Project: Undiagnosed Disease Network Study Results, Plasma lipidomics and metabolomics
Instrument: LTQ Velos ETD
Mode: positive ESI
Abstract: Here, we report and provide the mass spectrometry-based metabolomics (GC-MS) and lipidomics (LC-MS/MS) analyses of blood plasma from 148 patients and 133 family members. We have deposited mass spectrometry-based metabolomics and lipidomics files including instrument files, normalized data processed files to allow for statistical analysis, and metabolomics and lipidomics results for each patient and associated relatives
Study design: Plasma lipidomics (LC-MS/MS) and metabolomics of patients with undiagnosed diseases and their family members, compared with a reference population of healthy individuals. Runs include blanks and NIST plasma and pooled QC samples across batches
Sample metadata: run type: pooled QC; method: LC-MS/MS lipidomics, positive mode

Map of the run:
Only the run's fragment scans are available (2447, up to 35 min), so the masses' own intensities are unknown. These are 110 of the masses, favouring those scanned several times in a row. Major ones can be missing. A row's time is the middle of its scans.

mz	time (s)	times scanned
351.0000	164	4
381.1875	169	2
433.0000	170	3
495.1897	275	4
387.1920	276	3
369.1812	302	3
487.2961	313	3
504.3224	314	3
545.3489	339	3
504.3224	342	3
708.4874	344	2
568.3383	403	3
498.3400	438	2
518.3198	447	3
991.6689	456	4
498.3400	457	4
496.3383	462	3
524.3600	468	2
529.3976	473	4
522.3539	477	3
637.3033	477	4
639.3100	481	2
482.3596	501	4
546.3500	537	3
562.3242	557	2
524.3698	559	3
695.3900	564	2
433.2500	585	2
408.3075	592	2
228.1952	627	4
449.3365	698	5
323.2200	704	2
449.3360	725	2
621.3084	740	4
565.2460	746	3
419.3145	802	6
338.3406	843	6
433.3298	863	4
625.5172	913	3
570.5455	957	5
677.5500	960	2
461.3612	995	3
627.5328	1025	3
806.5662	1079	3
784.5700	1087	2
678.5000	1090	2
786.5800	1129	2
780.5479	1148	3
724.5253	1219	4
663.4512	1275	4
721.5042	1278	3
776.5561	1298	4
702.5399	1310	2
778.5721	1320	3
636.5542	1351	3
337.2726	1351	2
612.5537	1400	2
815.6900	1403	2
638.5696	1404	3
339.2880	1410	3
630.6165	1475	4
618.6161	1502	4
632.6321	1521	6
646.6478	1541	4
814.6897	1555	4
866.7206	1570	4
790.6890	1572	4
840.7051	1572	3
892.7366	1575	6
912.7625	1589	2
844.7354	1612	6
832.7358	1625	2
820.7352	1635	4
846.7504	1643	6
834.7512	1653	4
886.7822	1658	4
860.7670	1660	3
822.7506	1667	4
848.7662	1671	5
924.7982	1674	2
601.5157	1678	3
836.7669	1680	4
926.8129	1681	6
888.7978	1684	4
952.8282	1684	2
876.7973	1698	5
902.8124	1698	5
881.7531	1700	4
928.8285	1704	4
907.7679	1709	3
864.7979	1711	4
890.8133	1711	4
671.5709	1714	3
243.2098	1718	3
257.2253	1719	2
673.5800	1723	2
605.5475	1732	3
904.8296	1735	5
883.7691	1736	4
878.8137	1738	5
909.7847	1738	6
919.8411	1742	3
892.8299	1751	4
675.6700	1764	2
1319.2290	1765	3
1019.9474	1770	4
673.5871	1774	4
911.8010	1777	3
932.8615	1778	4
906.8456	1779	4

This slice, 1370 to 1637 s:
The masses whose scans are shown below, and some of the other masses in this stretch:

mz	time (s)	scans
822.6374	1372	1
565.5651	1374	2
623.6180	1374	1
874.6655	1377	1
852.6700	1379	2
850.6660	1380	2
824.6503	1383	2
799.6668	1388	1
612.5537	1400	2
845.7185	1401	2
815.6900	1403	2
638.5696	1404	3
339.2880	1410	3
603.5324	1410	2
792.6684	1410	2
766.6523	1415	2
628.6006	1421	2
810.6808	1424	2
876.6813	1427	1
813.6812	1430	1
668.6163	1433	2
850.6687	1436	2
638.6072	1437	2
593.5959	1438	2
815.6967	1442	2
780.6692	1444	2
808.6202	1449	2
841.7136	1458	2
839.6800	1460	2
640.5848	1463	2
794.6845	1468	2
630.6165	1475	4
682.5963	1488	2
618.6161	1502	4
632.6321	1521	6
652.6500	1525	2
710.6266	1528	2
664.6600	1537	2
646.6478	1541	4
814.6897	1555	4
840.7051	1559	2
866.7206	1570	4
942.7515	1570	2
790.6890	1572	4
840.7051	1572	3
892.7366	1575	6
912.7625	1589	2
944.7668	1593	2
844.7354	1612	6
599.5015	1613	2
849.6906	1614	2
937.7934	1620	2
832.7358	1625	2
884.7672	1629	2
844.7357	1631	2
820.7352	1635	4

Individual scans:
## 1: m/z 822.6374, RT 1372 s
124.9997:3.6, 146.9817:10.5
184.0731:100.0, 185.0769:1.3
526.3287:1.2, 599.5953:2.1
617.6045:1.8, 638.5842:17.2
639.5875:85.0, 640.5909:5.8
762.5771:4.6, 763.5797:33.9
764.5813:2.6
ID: A weak lead: PC O-40:5, C48H88NO7P, [M+H]+. Estimated probability 0.56.
Peak formulas, by exact mass:
m/z 762.5771 C45H81NO6P+ loss of C3H8O
m/z 639.5875 C47H75+
m/z 638.5842 C43H76NO2+
m/z 184.0731 C5H15NO4P+

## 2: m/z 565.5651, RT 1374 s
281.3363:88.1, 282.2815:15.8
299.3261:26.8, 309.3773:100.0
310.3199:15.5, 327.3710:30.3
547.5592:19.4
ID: Ion formula C36H73N2O2+; adduct and structure open. A better scan would help confirm this. Some main peaks are unassigned, so the spectrum may be mixed.

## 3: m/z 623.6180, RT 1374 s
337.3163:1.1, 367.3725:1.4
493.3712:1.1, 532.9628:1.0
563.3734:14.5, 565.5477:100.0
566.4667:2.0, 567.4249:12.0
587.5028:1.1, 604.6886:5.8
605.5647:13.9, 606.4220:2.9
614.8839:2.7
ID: Reads as inorganic or metal-containing ion. A better scan would help confirm this. Estimated probability 0.78.

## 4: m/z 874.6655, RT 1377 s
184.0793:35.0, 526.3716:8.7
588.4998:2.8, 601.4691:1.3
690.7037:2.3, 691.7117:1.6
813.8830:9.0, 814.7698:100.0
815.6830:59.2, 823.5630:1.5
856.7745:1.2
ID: Best ion formula, uncertain: C52H93NO7P+. A better scan would help confirm this. Some main peaks are unassigned, so the spectrum may be mixed.

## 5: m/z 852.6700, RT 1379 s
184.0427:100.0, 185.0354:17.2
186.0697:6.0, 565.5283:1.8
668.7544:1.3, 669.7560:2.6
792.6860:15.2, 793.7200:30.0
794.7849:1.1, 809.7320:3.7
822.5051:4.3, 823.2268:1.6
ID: Best ion formula, uncertain: C50H93NO7P+. The selected precursor is its M+2 isotope peak. Estimated probability 0.64.

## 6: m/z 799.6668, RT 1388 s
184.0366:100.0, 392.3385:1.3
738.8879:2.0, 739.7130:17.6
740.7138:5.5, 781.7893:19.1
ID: Likely formula C46H91N2O6P ([M+H]+, ion C46H92N2O6P+). Estimated probability 0.80. Class: Sphingolipids.
Peak formulas, by exact mass:
m/z 184.0366 C4H11NO5P+

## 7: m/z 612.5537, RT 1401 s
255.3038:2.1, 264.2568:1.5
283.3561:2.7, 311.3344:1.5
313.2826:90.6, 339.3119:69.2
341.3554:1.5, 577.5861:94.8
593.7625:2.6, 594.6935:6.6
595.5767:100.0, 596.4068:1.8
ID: Best ion formula, uncertain: C37H74NO5+. Some main peaks are unassigned, so the spectrum may be mixed.

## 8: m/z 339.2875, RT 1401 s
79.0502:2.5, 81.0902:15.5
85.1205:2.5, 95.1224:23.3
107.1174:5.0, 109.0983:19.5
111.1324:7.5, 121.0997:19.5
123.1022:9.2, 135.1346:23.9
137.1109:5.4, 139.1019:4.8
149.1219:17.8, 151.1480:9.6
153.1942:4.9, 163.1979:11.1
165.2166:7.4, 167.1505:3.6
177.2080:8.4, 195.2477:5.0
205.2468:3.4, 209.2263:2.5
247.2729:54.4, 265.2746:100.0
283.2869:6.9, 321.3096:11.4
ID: Ion formula C21H39O3+; adduct and structure open. A better scan would help confirm this.

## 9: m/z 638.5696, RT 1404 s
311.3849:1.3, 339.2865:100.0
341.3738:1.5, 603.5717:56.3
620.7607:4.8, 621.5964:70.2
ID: Best ion formula, uncertain: C39H76NO5+. A better scan would help confirm this. Some main peaks are unassigned, so the spectrum may be mixed.

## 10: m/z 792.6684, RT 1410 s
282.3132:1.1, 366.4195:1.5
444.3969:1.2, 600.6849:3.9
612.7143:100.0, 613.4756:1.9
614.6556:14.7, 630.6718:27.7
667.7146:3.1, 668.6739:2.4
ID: Ion formula C48H90NO7+; adduct and structure open. A better scan would help confirm this. Some main peaks are unassigned, so the spectrum may be mixed.

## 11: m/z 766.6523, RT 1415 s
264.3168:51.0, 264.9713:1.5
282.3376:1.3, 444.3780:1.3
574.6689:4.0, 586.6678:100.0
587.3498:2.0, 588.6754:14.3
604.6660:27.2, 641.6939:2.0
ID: Ion formula C46H88NO7+; adduct and structure open. A better scan would help confirm this.

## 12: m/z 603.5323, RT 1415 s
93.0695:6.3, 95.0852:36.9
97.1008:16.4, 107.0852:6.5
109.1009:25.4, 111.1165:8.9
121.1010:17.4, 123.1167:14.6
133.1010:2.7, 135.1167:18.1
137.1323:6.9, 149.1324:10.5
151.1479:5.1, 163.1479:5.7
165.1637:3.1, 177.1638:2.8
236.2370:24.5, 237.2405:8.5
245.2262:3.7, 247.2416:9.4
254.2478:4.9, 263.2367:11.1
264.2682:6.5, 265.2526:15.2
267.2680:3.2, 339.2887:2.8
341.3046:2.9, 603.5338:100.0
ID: Likely formula C39H72O5 ([M+H-H2O]+, ion C39H71O4+). Estimated probability 0.87. Class: Glycerolipids.
Peak formulas, by exact mass:
m/z 603.5338 C39H71O4+ precursor
m/z 341.3046 C21H41O3+
m/z 339.2887 C21H39O3+
m/z 267.2680 C18H35O+
m/z 265.2526 C18H33O+
m/z 263.2367 C18H31O+
m/z 247.2416 C18H31+
m/z 245.2262 C18H29+
m/z 177.1638 C13H21+
m/z 165.1637 C12H21+
m/z 163.1479 C12H19+
m/z 151.1479 C11H19+
m/z 149.1324 C11H17+
m/z 137.1323 C10H17+
m/z 135.1167 C10H15+
m/z 133.1010 C10H13+
m/z 123.1167 C9H15+
m/z 121.1010 C9H13+
m/z 111.1165 C8H15+
m/z 109.1009 C8H13+
m/z 107.0852 C8H11+
m/z 97.1008 C7H13+
m/z 95.0852 C7H11+
m/z 93.0695 C7H9+

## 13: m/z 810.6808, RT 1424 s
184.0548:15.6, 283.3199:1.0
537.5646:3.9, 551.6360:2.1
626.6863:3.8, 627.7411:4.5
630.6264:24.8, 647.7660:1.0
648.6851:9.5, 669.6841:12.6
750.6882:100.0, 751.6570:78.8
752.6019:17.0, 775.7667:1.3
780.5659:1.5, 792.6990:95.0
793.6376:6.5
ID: Best ion formula, uncertain: C48H92NO8+. A better scan would help confirm this.

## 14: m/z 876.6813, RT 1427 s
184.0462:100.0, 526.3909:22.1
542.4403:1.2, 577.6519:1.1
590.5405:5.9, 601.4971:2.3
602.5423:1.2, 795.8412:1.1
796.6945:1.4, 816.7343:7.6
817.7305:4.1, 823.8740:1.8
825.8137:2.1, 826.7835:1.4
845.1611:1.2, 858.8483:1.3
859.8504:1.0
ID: Best ion formula, uncertain: C52H95NO7P+. A better scan would help confirm this.

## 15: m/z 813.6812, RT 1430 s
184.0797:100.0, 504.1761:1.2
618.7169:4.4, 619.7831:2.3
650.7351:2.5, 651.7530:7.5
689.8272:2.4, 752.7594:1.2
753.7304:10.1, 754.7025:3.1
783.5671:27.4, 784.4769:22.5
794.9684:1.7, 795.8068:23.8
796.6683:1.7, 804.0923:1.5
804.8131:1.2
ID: Best ion formula, uncertain: C47H94N2O6P+. A better scan would help confirm this. Some main peaks are unassigned, so the spectrum may be mixed.

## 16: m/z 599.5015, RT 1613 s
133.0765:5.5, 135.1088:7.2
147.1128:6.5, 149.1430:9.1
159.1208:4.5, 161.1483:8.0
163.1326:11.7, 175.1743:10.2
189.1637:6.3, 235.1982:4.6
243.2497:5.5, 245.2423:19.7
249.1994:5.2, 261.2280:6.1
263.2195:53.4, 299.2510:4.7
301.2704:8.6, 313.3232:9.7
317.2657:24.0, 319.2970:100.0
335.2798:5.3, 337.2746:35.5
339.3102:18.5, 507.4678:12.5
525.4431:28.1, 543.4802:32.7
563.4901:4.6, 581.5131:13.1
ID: Best ion formula, uncertain: C39H67O4+. A better scan would help confirm this.

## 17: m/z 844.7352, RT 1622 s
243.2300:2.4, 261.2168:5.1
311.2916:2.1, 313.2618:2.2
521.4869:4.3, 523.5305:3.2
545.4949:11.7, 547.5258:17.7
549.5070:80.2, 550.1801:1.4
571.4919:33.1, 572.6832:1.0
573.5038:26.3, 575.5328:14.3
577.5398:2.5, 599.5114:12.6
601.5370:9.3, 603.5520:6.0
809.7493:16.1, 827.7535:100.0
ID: Best ion formula, uncertain: C53H98NO6+.

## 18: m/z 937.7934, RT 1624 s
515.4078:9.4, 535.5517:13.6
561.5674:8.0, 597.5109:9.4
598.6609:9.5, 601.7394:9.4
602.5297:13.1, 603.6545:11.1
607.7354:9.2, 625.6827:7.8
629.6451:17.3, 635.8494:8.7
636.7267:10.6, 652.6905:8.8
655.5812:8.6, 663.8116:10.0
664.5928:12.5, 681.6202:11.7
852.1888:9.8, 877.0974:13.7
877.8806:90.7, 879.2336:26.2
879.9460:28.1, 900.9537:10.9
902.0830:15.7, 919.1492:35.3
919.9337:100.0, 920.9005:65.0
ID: Best ion formula, uncertain: C59H105N2O6+. This ion alone may not settle the call.

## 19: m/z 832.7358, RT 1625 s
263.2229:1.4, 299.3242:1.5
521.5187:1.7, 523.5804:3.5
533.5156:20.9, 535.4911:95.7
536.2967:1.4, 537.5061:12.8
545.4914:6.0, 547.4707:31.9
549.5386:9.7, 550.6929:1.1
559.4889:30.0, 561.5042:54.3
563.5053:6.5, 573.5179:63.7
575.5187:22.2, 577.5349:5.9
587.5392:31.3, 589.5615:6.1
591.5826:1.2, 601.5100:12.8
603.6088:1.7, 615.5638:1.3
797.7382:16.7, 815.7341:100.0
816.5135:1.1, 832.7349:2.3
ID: Best ion formula, uncertain: C52H98NO6+. A better scan would help confirm this.

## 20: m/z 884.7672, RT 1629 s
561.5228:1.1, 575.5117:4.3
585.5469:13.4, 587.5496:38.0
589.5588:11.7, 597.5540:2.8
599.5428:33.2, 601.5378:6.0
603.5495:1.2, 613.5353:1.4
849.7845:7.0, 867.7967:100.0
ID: Best ion formula, uncertain: C56H102NO6+. Some main peaks are unassigned, so the spectrum may be mixed.

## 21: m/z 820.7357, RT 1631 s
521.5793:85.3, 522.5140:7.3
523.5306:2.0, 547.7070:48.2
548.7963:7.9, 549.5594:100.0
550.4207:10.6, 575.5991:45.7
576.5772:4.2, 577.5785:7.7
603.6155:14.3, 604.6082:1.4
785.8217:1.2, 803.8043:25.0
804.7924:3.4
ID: Ion formula C51H98NO6+; adduct and structure open. A better scan would help confirm this.

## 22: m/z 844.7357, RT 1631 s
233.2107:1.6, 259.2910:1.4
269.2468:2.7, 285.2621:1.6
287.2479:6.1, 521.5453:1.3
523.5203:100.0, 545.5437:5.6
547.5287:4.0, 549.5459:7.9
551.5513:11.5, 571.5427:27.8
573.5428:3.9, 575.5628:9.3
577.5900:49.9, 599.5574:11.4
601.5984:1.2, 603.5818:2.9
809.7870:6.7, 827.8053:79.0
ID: Best ion formula, uncertain: C53H98NO6+.
Peak formulas, by exact mass:
m/z 599.5574 C37H75O5+
m/z 577.5900 C39H77O2+
m/z 571.5427 C39H71O2+
m/z 551.5513 C40H71+
m/z 523.5203 C38H67+

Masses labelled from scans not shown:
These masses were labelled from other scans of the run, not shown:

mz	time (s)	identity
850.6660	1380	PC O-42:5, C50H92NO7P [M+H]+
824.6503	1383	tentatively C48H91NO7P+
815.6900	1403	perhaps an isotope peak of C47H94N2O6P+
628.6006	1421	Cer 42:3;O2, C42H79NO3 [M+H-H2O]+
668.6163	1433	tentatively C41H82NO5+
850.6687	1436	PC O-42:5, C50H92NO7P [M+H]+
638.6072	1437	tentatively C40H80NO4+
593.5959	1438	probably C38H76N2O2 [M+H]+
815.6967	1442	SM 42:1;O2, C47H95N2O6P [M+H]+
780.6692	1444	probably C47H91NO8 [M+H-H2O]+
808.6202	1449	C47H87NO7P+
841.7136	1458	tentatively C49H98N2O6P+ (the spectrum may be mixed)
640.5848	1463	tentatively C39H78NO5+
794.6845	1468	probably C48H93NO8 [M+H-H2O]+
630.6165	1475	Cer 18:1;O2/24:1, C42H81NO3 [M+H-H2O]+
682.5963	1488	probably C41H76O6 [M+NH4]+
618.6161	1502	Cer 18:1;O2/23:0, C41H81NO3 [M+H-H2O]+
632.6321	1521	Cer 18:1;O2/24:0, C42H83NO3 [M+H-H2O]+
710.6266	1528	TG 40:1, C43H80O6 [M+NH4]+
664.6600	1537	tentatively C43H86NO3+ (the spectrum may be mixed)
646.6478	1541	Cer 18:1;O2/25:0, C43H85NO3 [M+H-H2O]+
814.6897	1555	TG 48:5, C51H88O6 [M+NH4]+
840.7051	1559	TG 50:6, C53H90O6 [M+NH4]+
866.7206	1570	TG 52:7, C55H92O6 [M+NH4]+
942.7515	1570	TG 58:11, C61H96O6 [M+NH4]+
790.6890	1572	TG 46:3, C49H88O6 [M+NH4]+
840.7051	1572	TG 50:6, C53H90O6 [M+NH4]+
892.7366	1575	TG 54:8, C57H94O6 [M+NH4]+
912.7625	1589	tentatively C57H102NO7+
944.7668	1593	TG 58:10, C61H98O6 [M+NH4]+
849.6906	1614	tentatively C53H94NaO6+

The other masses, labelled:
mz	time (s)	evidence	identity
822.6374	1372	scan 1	tentatively PC O-40:5, C48H88NO7P [M+H]+
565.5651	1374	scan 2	probably C36H73N2O2+ (the spectrum may be mixed)
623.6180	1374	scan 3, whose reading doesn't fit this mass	unlabelled
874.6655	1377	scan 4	tentatively C52H93NO7P+ (the spectrum may be mixed)
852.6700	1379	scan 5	perhaps an isotope peak of C50H93NO7P+
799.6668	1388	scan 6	probably C46H91N2O6P [M+H]+
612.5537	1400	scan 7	tentatively C37H74NO5+ (the spectrum may be mixed)
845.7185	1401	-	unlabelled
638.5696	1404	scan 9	tentatively C39H76NO5+ (the spectrum may be mixed)
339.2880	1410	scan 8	probably C21H39O3+
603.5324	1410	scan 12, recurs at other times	probably C39H72O5 [M+H-H2O]+ (perhaps background, or a peak's tail)
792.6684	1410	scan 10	probably C48H90NO7+ (the spectrum may be mixed)
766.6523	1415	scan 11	probably C46H88NO7+
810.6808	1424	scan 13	tentatively C48H92NO8+
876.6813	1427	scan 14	tentatively C52H95NO7P+
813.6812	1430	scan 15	tentatively C47H94N2O6P+ (the spectrum may be mixed)
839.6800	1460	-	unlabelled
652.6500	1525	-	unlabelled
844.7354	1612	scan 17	tentatively C53H98NO6+
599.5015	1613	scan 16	tentatively C39H67O4+
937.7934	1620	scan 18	tentatively C59H105N2O6+
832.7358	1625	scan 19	tentatively C52H98NO6+
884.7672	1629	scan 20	tentatively C56H102NO6+ (the spectrum may be mixed)
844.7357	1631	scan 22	tentatively C53H98NO6+
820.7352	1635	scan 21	probably C51H98NO6+